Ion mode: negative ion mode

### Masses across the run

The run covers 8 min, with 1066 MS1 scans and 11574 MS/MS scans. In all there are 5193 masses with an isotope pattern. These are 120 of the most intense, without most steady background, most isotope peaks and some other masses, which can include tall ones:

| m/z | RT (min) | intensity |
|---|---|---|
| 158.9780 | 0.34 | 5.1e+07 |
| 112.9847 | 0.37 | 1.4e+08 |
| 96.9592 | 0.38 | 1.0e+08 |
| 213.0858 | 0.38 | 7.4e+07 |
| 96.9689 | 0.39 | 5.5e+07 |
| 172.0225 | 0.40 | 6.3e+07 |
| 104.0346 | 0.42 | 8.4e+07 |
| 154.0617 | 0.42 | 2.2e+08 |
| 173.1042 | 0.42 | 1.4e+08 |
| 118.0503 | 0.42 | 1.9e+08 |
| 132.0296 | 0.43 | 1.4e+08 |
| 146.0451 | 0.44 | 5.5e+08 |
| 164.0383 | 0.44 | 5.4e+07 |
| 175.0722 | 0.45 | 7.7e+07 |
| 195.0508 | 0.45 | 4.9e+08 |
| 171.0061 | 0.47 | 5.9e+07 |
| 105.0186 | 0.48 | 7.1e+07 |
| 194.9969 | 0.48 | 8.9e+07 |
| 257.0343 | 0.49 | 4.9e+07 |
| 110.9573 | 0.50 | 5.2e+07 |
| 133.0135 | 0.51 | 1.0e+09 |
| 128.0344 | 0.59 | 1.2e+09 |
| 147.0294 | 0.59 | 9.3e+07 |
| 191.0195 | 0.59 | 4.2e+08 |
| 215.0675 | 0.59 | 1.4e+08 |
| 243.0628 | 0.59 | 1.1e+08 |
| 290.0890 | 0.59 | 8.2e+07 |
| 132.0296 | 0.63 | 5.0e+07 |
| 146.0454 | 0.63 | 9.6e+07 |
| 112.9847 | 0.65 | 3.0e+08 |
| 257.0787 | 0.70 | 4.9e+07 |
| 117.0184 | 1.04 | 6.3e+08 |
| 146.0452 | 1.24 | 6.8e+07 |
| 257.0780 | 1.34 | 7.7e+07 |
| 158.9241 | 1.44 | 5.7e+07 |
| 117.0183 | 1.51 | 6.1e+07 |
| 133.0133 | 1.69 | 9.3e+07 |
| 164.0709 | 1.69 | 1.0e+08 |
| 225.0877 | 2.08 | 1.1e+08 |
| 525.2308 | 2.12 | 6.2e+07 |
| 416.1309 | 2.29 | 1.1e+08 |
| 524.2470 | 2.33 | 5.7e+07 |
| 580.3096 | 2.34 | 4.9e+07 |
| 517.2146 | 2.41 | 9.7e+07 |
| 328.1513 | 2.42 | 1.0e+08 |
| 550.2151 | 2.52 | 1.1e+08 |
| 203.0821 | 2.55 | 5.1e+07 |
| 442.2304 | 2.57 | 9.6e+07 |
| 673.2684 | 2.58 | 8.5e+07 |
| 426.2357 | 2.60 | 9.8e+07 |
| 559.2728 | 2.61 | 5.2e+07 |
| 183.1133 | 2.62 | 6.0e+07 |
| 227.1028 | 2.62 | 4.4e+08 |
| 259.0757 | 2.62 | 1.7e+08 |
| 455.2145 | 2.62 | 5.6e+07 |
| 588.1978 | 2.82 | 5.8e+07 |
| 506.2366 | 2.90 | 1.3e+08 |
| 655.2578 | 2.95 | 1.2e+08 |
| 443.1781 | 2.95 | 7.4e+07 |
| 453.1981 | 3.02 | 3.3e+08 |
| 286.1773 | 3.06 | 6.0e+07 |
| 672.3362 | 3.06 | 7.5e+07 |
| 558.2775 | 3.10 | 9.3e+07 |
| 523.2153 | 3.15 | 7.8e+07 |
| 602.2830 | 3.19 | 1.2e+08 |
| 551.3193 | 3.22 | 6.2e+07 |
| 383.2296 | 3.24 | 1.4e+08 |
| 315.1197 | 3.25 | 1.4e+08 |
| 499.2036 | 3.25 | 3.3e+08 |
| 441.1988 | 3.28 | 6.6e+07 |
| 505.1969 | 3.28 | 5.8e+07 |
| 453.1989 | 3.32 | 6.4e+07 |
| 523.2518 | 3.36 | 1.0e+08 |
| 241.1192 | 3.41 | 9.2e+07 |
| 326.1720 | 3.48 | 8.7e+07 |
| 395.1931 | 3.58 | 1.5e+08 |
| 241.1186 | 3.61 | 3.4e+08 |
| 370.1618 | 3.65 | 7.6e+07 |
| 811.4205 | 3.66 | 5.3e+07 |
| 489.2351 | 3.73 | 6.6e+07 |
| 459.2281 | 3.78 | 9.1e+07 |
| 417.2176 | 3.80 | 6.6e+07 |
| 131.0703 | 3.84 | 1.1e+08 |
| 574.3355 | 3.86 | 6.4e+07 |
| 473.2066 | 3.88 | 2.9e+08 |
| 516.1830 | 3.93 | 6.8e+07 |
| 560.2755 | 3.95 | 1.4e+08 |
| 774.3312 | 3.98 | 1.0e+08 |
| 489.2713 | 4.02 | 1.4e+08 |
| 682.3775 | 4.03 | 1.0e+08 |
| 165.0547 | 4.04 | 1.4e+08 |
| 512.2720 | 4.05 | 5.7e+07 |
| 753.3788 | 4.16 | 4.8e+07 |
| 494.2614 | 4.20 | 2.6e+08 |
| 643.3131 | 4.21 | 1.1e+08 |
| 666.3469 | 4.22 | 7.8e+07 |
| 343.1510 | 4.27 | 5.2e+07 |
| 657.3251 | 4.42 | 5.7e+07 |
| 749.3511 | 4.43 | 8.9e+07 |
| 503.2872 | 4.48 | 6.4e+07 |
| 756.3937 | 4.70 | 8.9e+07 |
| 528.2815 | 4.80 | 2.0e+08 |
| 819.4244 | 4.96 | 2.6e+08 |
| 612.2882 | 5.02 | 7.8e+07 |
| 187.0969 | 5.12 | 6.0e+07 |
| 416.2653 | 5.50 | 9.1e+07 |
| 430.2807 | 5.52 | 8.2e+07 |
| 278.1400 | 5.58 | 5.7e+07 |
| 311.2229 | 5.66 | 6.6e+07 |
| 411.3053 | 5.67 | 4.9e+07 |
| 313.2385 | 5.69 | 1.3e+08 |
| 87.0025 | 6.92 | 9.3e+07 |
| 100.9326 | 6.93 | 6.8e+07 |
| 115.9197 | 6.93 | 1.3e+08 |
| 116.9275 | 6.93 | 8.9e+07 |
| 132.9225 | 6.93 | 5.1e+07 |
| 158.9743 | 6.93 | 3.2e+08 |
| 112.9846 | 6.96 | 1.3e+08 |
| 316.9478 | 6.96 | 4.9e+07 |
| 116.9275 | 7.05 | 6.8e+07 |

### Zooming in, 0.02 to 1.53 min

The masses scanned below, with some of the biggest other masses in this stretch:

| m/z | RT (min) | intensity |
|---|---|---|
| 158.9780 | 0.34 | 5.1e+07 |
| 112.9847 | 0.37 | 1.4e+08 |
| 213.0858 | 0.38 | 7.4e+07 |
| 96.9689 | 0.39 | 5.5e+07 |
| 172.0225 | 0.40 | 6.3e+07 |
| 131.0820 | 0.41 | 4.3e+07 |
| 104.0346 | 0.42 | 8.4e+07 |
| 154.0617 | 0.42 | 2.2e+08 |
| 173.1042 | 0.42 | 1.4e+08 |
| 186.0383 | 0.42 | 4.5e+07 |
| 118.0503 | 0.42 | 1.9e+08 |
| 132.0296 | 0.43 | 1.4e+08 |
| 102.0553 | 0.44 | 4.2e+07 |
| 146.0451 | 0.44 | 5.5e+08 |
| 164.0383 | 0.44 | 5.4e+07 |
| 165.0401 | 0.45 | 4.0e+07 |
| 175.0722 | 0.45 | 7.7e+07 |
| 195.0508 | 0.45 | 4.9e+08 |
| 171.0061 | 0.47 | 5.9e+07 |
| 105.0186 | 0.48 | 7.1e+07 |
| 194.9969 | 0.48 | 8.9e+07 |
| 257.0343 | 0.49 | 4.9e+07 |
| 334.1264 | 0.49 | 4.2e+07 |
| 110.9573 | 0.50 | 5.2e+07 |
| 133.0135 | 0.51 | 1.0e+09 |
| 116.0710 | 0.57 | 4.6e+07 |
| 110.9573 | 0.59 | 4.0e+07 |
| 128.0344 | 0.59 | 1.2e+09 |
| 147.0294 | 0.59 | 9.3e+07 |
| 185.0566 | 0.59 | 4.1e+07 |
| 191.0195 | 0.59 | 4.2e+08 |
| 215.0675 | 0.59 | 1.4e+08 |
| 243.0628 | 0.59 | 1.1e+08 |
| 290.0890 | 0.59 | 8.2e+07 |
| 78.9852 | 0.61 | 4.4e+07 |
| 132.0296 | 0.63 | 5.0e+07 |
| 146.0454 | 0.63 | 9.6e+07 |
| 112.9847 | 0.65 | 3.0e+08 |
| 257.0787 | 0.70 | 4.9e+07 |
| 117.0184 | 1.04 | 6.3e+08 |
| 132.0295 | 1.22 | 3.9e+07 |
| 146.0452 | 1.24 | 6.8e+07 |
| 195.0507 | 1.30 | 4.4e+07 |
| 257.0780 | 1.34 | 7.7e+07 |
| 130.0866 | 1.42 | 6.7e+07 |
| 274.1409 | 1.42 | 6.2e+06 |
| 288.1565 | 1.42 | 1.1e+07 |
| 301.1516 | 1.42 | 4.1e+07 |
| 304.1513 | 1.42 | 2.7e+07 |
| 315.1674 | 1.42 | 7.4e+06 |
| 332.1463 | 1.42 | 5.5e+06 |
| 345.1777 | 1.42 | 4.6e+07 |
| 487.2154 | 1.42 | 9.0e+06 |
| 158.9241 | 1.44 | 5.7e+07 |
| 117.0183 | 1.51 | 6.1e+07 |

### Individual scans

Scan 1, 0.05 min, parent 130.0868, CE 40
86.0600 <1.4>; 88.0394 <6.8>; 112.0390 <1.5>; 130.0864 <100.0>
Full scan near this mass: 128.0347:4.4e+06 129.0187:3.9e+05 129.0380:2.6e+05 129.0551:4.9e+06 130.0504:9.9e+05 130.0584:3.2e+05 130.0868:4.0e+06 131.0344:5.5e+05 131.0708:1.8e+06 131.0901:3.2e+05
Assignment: Ion formula C6H12NO2-; adduct and structure open. Class: Carboxylic acids and derivatives.
Annotated peaks: 130.0864: precursor; 88.0394: C3H6NO2- (loss of C3H6); 86.0600: C4H8NO- (loss of C2H4O)

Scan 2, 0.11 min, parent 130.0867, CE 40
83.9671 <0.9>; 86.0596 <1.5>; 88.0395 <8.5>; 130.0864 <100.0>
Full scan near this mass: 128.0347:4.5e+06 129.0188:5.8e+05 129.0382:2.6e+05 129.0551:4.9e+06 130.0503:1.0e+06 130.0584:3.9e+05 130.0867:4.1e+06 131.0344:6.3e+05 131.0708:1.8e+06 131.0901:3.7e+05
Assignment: Ion formula C6H12NO2-; adduct and structure open. Class: Carboxylic acids and derivatives.
Annotated peaks: 130.0864: precursor; 88.0395: C3H6NO2- (loss of C3H6); 86.0596: C4H8NO- (loss of C2H4O)

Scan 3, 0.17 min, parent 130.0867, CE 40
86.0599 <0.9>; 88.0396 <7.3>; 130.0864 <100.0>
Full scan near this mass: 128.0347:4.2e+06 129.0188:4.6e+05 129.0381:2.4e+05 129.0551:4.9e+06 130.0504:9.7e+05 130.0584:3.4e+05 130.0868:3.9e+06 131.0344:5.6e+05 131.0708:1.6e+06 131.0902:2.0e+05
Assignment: Ion formula C6H12NO2-; adduct and structure open. Class: Carboxylic acids and derivatives.
Annotated peaks: 130.0864: precursor; 88.0396: C3H6NO2- (loss of C3H6); 86.0599: C4H8NO- (loss of C2H4O)

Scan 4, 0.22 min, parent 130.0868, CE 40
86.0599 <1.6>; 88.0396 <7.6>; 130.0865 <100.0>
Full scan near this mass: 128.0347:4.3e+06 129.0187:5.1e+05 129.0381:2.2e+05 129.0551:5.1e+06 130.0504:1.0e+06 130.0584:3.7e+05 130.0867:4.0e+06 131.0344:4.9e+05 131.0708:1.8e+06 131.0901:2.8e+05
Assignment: Ion formula C6H12NO2-; adduct and structure open. Class: Carboxylic acids and derivatives.
Annotated peaks: 130.0865: precursor; 88.0396: C3H6NO2- (loss of C3H6); 86.0599: C4H8NO- (loss of C2H4O)

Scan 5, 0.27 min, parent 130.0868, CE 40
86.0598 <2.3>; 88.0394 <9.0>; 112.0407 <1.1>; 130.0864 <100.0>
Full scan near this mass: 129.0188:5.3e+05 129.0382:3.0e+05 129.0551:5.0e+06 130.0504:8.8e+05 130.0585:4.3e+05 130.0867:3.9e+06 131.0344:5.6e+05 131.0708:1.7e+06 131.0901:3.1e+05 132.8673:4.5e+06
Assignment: Ion formula C6H12NO2-; adduct and structure open. Class: Carboxylic acids and derivatives.
Annotated peaks: 130.0864: precursor; 88.0394: C3H6NO2- (loss of C3H6); 86.0598: C4H8NO- (loss of C2H4O)

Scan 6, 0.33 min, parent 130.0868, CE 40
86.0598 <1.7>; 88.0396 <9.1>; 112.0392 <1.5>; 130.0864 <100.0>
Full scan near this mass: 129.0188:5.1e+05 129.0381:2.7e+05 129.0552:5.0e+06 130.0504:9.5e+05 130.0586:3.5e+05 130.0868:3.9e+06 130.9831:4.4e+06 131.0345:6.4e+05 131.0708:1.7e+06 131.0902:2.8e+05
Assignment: Ion formula C6H12NO2-; adduct and structure open. Class: Carboxylic acids and derivatives.
Annotated peaks: 130.0864: precursor; 88.0396: C3H6NO2- (loss of C3H6); 86.0598: C4H8NO- (loss of C2H4O)

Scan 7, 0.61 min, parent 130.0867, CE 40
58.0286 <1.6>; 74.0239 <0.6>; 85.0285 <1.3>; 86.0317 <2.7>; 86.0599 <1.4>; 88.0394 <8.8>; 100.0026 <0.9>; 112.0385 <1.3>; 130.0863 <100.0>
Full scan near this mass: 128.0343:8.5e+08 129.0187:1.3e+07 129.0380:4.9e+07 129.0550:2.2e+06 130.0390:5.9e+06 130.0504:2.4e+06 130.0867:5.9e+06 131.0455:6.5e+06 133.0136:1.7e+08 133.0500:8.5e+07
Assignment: Ion formula C6H12NO2-; adduct and structure open. Class: Carboxylic acids and derivatives.
Annotated peaks: 130.0863: precursor; 88.0394: C3H6NO2- (loss of C3H6); 86.0599: C4H8NO- (loss of C2H4O); 85.0285: C4H5O2- (loss of C2H7N); 74.0239: C2H4NO2- (loss of C4H8); 58.0286: C2H4NO- (loss of C4H8O)

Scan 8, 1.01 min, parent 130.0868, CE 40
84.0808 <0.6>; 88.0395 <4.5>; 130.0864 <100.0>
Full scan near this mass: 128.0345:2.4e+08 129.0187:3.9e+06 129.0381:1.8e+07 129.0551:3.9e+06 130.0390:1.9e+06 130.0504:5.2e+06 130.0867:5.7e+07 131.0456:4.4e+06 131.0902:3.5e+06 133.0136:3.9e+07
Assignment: Ion formula C6H12NO2-; adduct and structure open. Class: Carboxylic acids and derivatives.
Annotated peaks: 130.0864: precursor; 88.0395: C3H6NO2- (loss of C3H6); 84.0808: C5H10N- (loss of CH2O2)

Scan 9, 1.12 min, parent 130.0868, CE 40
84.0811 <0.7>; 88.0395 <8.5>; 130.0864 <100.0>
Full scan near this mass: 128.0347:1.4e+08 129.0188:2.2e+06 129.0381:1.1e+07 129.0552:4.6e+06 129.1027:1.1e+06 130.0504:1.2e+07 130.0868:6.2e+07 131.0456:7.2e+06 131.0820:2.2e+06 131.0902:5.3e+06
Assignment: Ion formula C6H12NO2-; adduct and structure open. Class: Carboxylic acids and derivatives.
Annotated peaks: 130.0864: precursor; 88.0395: C3H6NO2- (loss of C3H6); 84.0811: C5H10N- (loss of CH2O2)

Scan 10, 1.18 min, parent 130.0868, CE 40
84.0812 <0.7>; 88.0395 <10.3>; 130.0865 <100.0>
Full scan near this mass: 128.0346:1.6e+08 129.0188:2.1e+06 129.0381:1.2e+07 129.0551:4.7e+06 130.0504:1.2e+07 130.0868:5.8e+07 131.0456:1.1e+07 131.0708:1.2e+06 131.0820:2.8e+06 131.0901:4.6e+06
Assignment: Ion formula C6H12NO2-; adduct and structure open. May be an in-source fragment.
Annotated peaks: 130.0865: precursor; 88.0395: C3H6NO2- (loss of C3H6); 84.0812: C5H10N- (loss of CH2O2)

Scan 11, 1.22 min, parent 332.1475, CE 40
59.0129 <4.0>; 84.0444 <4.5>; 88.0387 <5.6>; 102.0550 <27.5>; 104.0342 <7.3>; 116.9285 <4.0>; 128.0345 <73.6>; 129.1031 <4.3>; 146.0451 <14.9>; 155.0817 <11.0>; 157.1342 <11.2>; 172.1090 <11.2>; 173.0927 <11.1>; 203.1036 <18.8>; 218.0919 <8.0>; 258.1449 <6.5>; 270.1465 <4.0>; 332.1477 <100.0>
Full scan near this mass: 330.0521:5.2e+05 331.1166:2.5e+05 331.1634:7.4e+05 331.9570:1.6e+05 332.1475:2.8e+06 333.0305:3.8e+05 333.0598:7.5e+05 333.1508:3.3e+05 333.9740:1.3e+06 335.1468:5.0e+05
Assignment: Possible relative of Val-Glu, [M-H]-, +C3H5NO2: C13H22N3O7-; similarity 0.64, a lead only. Formula candidates: C14H18N7O3-, score 0.18. Losses from the precursor: C5H7NO3 to 203.1036. Small ions: 157.1342 C8H17N2O-, 129.1031 C6H13N2O-, 128.0345 C5H6NO3-, 104.0342 C3H6NO3-, 102.0550 C4H8NO2-, 88.0387 C3H6NO2-, 59.0129 C2H3O2-.

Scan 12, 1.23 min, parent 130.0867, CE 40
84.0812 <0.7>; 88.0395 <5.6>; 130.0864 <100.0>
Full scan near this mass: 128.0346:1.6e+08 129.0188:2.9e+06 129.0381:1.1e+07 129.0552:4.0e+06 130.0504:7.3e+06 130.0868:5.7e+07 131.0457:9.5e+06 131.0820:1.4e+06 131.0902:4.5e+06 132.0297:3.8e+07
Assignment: Ion formula C6H12NO2-; adduct and structure open. Class: Carboxylic acids and derivatives. May be an in-source fragment.
Annotated peaks: 130.0864: precursor; 88.0395: C3H6NO2- (loss of C3H6); 84.0812: C5H10N- (loss of CH2O2)

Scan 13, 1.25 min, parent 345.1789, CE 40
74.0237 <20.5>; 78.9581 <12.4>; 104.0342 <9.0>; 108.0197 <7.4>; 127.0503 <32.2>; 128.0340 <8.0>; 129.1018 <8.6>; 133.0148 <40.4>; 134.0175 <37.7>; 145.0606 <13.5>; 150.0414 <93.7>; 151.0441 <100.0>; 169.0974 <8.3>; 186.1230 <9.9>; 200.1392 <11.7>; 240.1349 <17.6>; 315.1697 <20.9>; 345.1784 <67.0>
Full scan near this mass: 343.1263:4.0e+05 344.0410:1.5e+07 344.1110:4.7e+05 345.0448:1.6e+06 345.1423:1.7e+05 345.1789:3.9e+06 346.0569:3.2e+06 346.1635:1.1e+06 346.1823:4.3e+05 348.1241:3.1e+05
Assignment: Small ions: 128.0340 C5H6NO3-, 104.0342 C3H6NO3-, 74.0237 C2H4NO2-.

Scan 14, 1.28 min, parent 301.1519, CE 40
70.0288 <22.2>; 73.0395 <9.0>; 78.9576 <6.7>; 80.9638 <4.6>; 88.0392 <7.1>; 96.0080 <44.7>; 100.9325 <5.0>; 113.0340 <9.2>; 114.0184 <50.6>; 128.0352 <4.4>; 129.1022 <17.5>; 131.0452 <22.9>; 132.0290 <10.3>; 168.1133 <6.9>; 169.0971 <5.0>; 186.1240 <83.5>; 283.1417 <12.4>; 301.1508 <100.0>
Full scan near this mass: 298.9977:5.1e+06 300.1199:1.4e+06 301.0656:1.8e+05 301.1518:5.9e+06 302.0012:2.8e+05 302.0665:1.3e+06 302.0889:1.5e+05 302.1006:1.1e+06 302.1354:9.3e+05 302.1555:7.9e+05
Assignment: Ion formula C12H21N4O5-; adduct and structure open.
Annotated peaks: 301.1508: precursor; 186.1240: C8H16N3O2-; 169.0971: C8H13N2O2-; 168.1133: C8H14N3O-; 132.0290: C4H6NO4-; 131.0452: C4H7N2O3-; 129.1022: C6H13N2O-; 128.0352: C5H6NO3-; 114.0184: C4H4NO3-; 113.0340: C4H5N2O2-; 96.0080: C4H2NO2-; 88.0392: C3H6NO2-; 73.0395: C2H5N2O-; 70.0288: C3H4NO-

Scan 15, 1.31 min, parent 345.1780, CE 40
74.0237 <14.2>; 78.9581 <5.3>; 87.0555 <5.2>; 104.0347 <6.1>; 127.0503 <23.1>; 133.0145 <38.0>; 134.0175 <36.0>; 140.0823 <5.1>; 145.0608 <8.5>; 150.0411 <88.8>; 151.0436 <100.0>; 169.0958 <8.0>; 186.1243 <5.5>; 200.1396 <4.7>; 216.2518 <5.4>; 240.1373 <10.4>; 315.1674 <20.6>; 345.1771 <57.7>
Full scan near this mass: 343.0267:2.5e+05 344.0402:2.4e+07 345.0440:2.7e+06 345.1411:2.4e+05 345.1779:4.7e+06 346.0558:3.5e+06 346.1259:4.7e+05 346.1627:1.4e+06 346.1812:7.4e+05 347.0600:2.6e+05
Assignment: Ion formula probably C14H25N4O6-. The call may need more than this one scan.

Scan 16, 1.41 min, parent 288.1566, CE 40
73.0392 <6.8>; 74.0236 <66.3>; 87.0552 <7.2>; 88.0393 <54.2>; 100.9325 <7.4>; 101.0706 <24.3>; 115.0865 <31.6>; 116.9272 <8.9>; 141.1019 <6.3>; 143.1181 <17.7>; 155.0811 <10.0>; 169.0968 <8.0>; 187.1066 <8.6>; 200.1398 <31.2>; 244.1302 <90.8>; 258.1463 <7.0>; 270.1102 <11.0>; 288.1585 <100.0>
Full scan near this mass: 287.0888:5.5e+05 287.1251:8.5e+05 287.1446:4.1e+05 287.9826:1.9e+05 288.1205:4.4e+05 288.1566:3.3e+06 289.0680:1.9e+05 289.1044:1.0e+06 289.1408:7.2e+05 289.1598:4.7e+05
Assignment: Formula candidates: C12H22N3O5-, score 0.51. The first would be C12H23N3O5 as [M-H]-. If C12H22N3O5-: fragments: 200.1398 C9H18N3O2-, 187.1066 C8H15N2O3-, 169.0968 C8H13N2O2-, 155.0811 C7H11N2O2-, 143.1181 C7H15N2O-, 141.1019 C7H13N2O-, 115.0865 C5H11N2O-, 101.0706 C4H9N2O-, 88.0393 C3H6NO2-, 87.0552 C3H7N2O-, 74.0236 C2H4NO2-, 73.0392 C2H5N2O-.

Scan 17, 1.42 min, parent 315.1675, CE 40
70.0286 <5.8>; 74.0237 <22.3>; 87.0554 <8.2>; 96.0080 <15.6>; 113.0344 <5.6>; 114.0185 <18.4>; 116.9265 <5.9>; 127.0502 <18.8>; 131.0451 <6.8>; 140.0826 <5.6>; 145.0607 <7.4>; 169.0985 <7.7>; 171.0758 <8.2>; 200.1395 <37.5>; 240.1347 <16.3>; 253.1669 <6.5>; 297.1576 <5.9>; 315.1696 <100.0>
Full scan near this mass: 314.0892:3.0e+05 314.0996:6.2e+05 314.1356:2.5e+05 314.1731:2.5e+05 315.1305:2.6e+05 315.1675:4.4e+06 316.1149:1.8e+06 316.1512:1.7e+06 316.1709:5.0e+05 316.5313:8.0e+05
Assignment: Formula candidates: C13H23N4O5-, score 0.43. Losses from the precursor: C2H5NO2 to 240.1347. Small ions: 114.0185 C4H4NO3-, 96.0080 C4H2NO2-, 87.0554 C3H7N2O-, 74.0237 C2H4NO2-, 70.0286 C3H4NO-.

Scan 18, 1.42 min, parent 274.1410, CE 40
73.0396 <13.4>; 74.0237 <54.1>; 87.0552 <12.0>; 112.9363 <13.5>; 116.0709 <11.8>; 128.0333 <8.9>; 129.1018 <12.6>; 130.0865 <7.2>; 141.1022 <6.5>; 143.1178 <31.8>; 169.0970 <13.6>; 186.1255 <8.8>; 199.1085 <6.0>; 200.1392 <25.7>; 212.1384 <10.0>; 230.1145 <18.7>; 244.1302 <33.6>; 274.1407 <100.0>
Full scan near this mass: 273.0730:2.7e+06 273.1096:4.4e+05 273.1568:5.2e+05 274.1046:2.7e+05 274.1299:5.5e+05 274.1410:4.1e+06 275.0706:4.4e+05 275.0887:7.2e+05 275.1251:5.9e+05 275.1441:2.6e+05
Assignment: C11H20N3O5-; most likely C11H21N3O5 as [M-H]-. No structure assigned.
Candidates for C11H21N3O5 [M-H]-, with the chance of each: Ser-Leu-Gly, CC(C)CC(NC(=O)C(N)CO)C(=O)NCC(=O)O (0.06); Ser-Ile-Gly, CCC(C)C(NC(=O)C(N)CO)C(=O)NCC(=O)O (0.05); none of these (0.89)
Annotated peaks: 274.1407: precursor; 212.1384: C10H18N3O2- (loss of CH2O3); 200.1392: C9H18N3O2- (loss of C2H2O3); 199.1085: C9H15N2O3- (loss of C2H5NO2); 169.0970: C8H13N2O2-; 143.1178: C7H15N2O-; 141.1022: C7H13N2O-; 130.0865: C6H12NO2-; 129.1018: C6H13N2O-; 128.0333: C5H6NO3-; 116.0709: C5H10NO2-; 87.0552: C3H7N2O-; 74.0237: C2H4NO2-; 73.0396: C2H5N2O-

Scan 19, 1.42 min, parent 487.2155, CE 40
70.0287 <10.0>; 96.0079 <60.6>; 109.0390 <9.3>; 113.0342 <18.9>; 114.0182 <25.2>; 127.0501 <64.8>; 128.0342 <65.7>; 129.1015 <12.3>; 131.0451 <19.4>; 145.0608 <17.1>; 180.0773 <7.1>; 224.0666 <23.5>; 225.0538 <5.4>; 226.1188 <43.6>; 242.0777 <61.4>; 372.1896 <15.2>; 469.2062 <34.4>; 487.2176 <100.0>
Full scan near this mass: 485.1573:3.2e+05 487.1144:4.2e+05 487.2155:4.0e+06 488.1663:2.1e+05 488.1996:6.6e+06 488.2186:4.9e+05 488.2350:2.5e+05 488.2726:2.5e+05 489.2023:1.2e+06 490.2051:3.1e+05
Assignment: Formula candidates: C24H31N4O7-, score 0.17. Small ions: 128.0342 C5H6NO3-, 114.0182 C4H4NO3-, 70.0287 C3H4NO-.

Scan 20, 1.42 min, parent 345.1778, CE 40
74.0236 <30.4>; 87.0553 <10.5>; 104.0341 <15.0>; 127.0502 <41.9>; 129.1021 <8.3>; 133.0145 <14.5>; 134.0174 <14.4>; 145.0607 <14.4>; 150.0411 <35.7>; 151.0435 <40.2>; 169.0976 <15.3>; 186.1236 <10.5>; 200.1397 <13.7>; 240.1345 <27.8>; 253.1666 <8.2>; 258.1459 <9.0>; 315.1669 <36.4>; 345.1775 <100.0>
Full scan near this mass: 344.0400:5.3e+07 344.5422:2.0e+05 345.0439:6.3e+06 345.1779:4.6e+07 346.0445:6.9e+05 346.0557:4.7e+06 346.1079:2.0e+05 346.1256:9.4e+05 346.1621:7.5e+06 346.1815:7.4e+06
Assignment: Ion formula probably C14H25N4O6-. The call may need more than this one scan.
Candidates for C14H26N4O6 [M-H]-, with the chance of each: Leu-Asn-Thr, CC(C)CC(N)C(=O)NC(CC(N)=O)C(=O)NC(C(=O)O)C(C)O (0.06); Ile-Asn-Thr, CCC(C)C(N)C(=O)NC(CC(N)=O)C(=O)NC(C(=O)O)C(C)O (0.04); none of these (0.90)
Annotated peaks: 345.1775: precursor; 315.1669: C13H23N4O5- (loss of CH2O); 253.1666: C12H21N4O2- (loss of C2H4O4); 200.1397: C9H18N3O2-; 186.1236: C8H16N3O2-; 169.0976: C8H13N2O2-; 145.0607: C5H9N2O3-; 129.1021: C6H13N2O-; 127.0502: C5H7N2O2-; 104.0341: C3H6NO3-; 87.0553: C3H7N2O-; 74.0236: C2H4NO2-

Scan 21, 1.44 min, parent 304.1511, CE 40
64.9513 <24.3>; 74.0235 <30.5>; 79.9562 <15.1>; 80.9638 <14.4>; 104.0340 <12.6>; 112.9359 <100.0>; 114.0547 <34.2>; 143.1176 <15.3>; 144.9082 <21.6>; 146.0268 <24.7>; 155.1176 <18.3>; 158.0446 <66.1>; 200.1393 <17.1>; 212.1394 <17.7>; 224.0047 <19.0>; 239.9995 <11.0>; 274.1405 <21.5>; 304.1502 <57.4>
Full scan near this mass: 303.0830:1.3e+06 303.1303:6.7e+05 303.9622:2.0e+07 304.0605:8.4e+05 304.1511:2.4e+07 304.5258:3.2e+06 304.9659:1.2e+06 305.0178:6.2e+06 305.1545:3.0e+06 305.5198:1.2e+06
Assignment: Ion formula probably C12H22N3O6-. Another ion of the same compound would help confirm this. The spectrum may be mixed.

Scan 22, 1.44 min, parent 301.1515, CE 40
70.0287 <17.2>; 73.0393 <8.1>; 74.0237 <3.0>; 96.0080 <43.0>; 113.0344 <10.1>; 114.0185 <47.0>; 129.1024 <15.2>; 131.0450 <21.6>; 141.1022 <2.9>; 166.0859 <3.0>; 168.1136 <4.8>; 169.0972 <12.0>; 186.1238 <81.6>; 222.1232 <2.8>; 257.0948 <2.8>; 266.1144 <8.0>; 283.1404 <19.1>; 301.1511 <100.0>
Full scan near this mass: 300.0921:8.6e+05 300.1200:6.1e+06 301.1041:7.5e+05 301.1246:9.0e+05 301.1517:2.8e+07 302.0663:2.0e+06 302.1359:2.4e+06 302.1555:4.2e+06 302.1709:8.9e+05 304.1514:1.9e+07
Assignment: Ion formula C12H21N4O5-; adduct and structure open.
Annotated peaks: 301.1511: precursor; 283.1404: C12H19N4O4- (loss of H2O); 266.1144: C12H16N3O4- (loss of H2O + NH3); 186.1238: C8H16N3O2-; 169.0972: C8H13N2O2-; 168.1136: C8H14N3O-; 131.0450: C4H7N2O3-; 129.1024: C6H13N2O-; 114.0185: C4H4NO3-; 113.0344: C4H5N2O2-; 96.0080: C4H2NO2-; 73.0393: C2H5N2O-; 70.0287: C3H4NO-

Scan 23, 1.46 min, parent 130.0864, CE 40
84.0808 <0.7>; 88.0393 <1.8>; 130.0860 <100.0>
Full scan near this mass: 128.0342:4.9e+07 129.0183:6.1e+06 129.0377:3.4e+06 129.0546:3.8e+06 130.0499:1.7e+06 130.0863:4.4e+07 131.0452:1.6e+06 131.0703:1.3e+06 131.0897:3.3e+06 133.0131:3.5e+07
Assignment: Ion formula C6H12NO2-; adduct and structure open. Class: Carboxylic acids and derivatives.
Annotated peaks: 130.0860: precursor; 88.0393: C3H6NO2- (loss of C3H6); 84.0808: C5H10N- (loss of CH2O2)

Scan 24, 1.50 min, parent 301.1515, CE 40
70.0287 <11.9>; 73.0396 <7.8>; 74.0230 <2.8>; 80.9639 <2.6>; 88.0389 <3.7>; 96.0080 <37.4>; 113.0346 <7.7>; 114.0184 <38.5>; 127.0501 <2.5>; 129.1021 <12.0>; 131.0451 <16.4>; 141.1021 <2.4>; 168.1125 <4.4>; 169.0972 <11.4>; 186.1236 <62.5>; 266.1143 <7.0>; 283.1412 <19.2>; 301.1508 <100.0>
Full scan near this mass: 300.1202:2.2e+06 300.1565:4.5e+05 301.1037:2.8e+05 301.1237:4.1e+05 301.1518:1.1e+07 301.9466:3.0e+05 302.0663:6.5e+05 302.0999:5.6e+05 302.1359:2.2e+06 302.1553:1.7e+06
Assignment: Ion formula C12H21N4O5-; adduct and structure open.
Annotated peaks: 301.1508: precursor; 266.1143: C12H16N3O4- (loss of H2O + NH3); 186.1236: C8H16N3O2-; 169.0972: C8H13N2O2-; 168.1125: C8H14N3O-; 131.0451: C4H7N2O3-; 129.1021: C6H13N2O-; 127.0501: C5H7N2O2-; 114.0184: C4H4NO3-; 113.0346: C4H5N2O2-; 96.0080: C4H2NO2-; 88.0389: C3H6NO2-; 73.0396: C2H5N2O-; 70.0287: C3H4NO-

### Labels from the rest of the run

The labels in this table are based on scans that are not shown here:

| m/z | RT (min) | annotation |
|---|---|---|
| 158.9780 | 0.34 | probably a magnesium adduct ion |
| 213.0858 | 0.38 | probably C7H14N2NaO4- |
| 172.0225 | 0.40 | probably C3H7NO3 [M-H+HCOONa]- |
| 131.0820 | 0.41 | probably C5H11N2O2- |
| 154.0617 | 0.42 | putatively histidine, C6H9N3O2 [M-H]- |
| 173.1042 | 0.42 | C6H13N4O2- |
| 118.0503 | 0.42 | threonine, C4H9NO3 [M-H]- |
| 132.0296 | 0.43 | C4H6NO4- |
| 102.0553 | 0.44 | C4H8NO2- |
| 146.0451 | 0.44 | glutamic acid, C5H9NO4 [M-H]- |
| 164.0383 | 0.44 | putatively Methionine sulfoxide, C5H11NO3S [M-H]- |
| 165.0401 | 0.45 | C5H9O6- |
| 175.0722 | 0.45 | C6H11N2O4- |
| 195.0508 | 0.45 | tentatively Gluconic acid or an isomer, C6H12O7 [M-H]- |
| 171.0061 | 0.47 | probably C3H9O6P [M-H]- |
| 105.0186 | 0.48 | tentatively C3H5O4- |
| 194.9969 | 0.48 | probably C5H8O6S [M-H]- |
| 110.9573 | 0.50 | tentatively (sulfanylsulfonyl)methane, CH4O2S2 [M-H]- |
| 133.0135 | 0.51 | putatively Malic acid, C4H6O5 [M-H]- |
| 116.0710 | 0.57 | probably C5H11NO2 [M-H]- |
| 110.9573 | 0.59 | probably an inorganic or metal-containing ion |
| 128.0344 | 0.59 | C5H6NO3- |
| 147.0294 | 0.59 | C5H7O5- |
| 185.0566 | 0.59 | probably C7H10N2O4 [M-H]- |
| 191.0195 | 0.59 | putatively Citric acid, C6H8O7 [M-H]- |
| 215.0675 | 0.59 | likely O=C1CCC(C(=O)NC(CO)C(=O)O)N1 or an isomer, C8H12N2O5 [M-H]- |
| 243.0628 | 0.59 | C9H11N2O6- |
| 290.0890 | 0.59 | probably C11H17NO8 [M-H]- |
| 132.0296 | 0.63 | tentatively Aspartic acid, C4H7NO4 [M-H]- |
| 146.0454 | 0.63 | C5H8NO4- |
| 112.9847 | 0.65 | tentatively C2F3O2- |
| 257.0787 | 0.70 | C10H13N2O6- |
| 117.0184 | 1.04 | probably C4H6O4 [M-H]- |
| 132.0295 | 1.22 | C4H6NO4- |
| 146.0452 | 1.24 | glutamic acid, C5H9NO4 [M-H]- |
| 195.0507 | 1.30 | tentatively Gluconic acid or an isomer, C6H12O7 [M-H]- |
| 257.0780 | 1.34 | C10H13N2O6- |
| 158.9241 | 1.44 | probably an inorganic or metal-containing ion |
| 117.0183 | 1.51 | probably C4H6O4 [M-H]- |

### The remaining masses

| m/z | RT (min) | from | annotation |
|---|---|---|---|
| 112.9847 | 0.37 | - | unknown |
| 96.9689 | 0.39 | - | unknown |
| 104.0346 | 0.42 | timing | probably [M-H]- of the molecule that gives 172.0225 (C3H7NO3) |
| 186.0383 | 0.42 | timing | probably [M-H+HCOONa]- of the molecule that gives 118.0503 (threonine) |
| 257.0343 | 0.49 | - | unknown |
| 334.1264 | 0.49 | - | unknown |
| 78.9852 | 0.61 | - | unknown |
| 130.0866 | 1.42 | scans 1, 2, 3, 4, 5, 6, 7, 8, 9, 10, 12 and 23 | C6H12NO2- |
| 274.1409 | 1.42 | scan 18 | probably C11H21N3O5 [M-H]- |
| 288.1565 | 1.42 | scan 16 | unknown |
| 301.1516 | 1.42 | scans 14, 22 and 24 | C12H21N4O5- |
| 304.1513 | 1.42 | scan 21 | tentatively C12H22N3O6- (the spectrum may be mixed) |
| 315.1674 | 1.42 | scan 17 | unknown |
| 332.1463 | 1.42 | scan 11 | unknown |
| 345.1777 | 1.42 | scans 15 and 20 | tentatively C14H25N4O6- |
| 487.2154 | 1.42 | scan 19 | unknown |

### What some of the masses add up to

- At 0.40 min, 2 masses probably come from one molecule, C3H7NO3: 172.0225 [M-H+HCOONa]- and 104.0346 [M-H]-.
- At 0.42 min, 2 masses probably come from one molecule, threonine (C4H9NO3): 118.0503 [M-H]- and 186.0383 [M-H+HCOONa]-.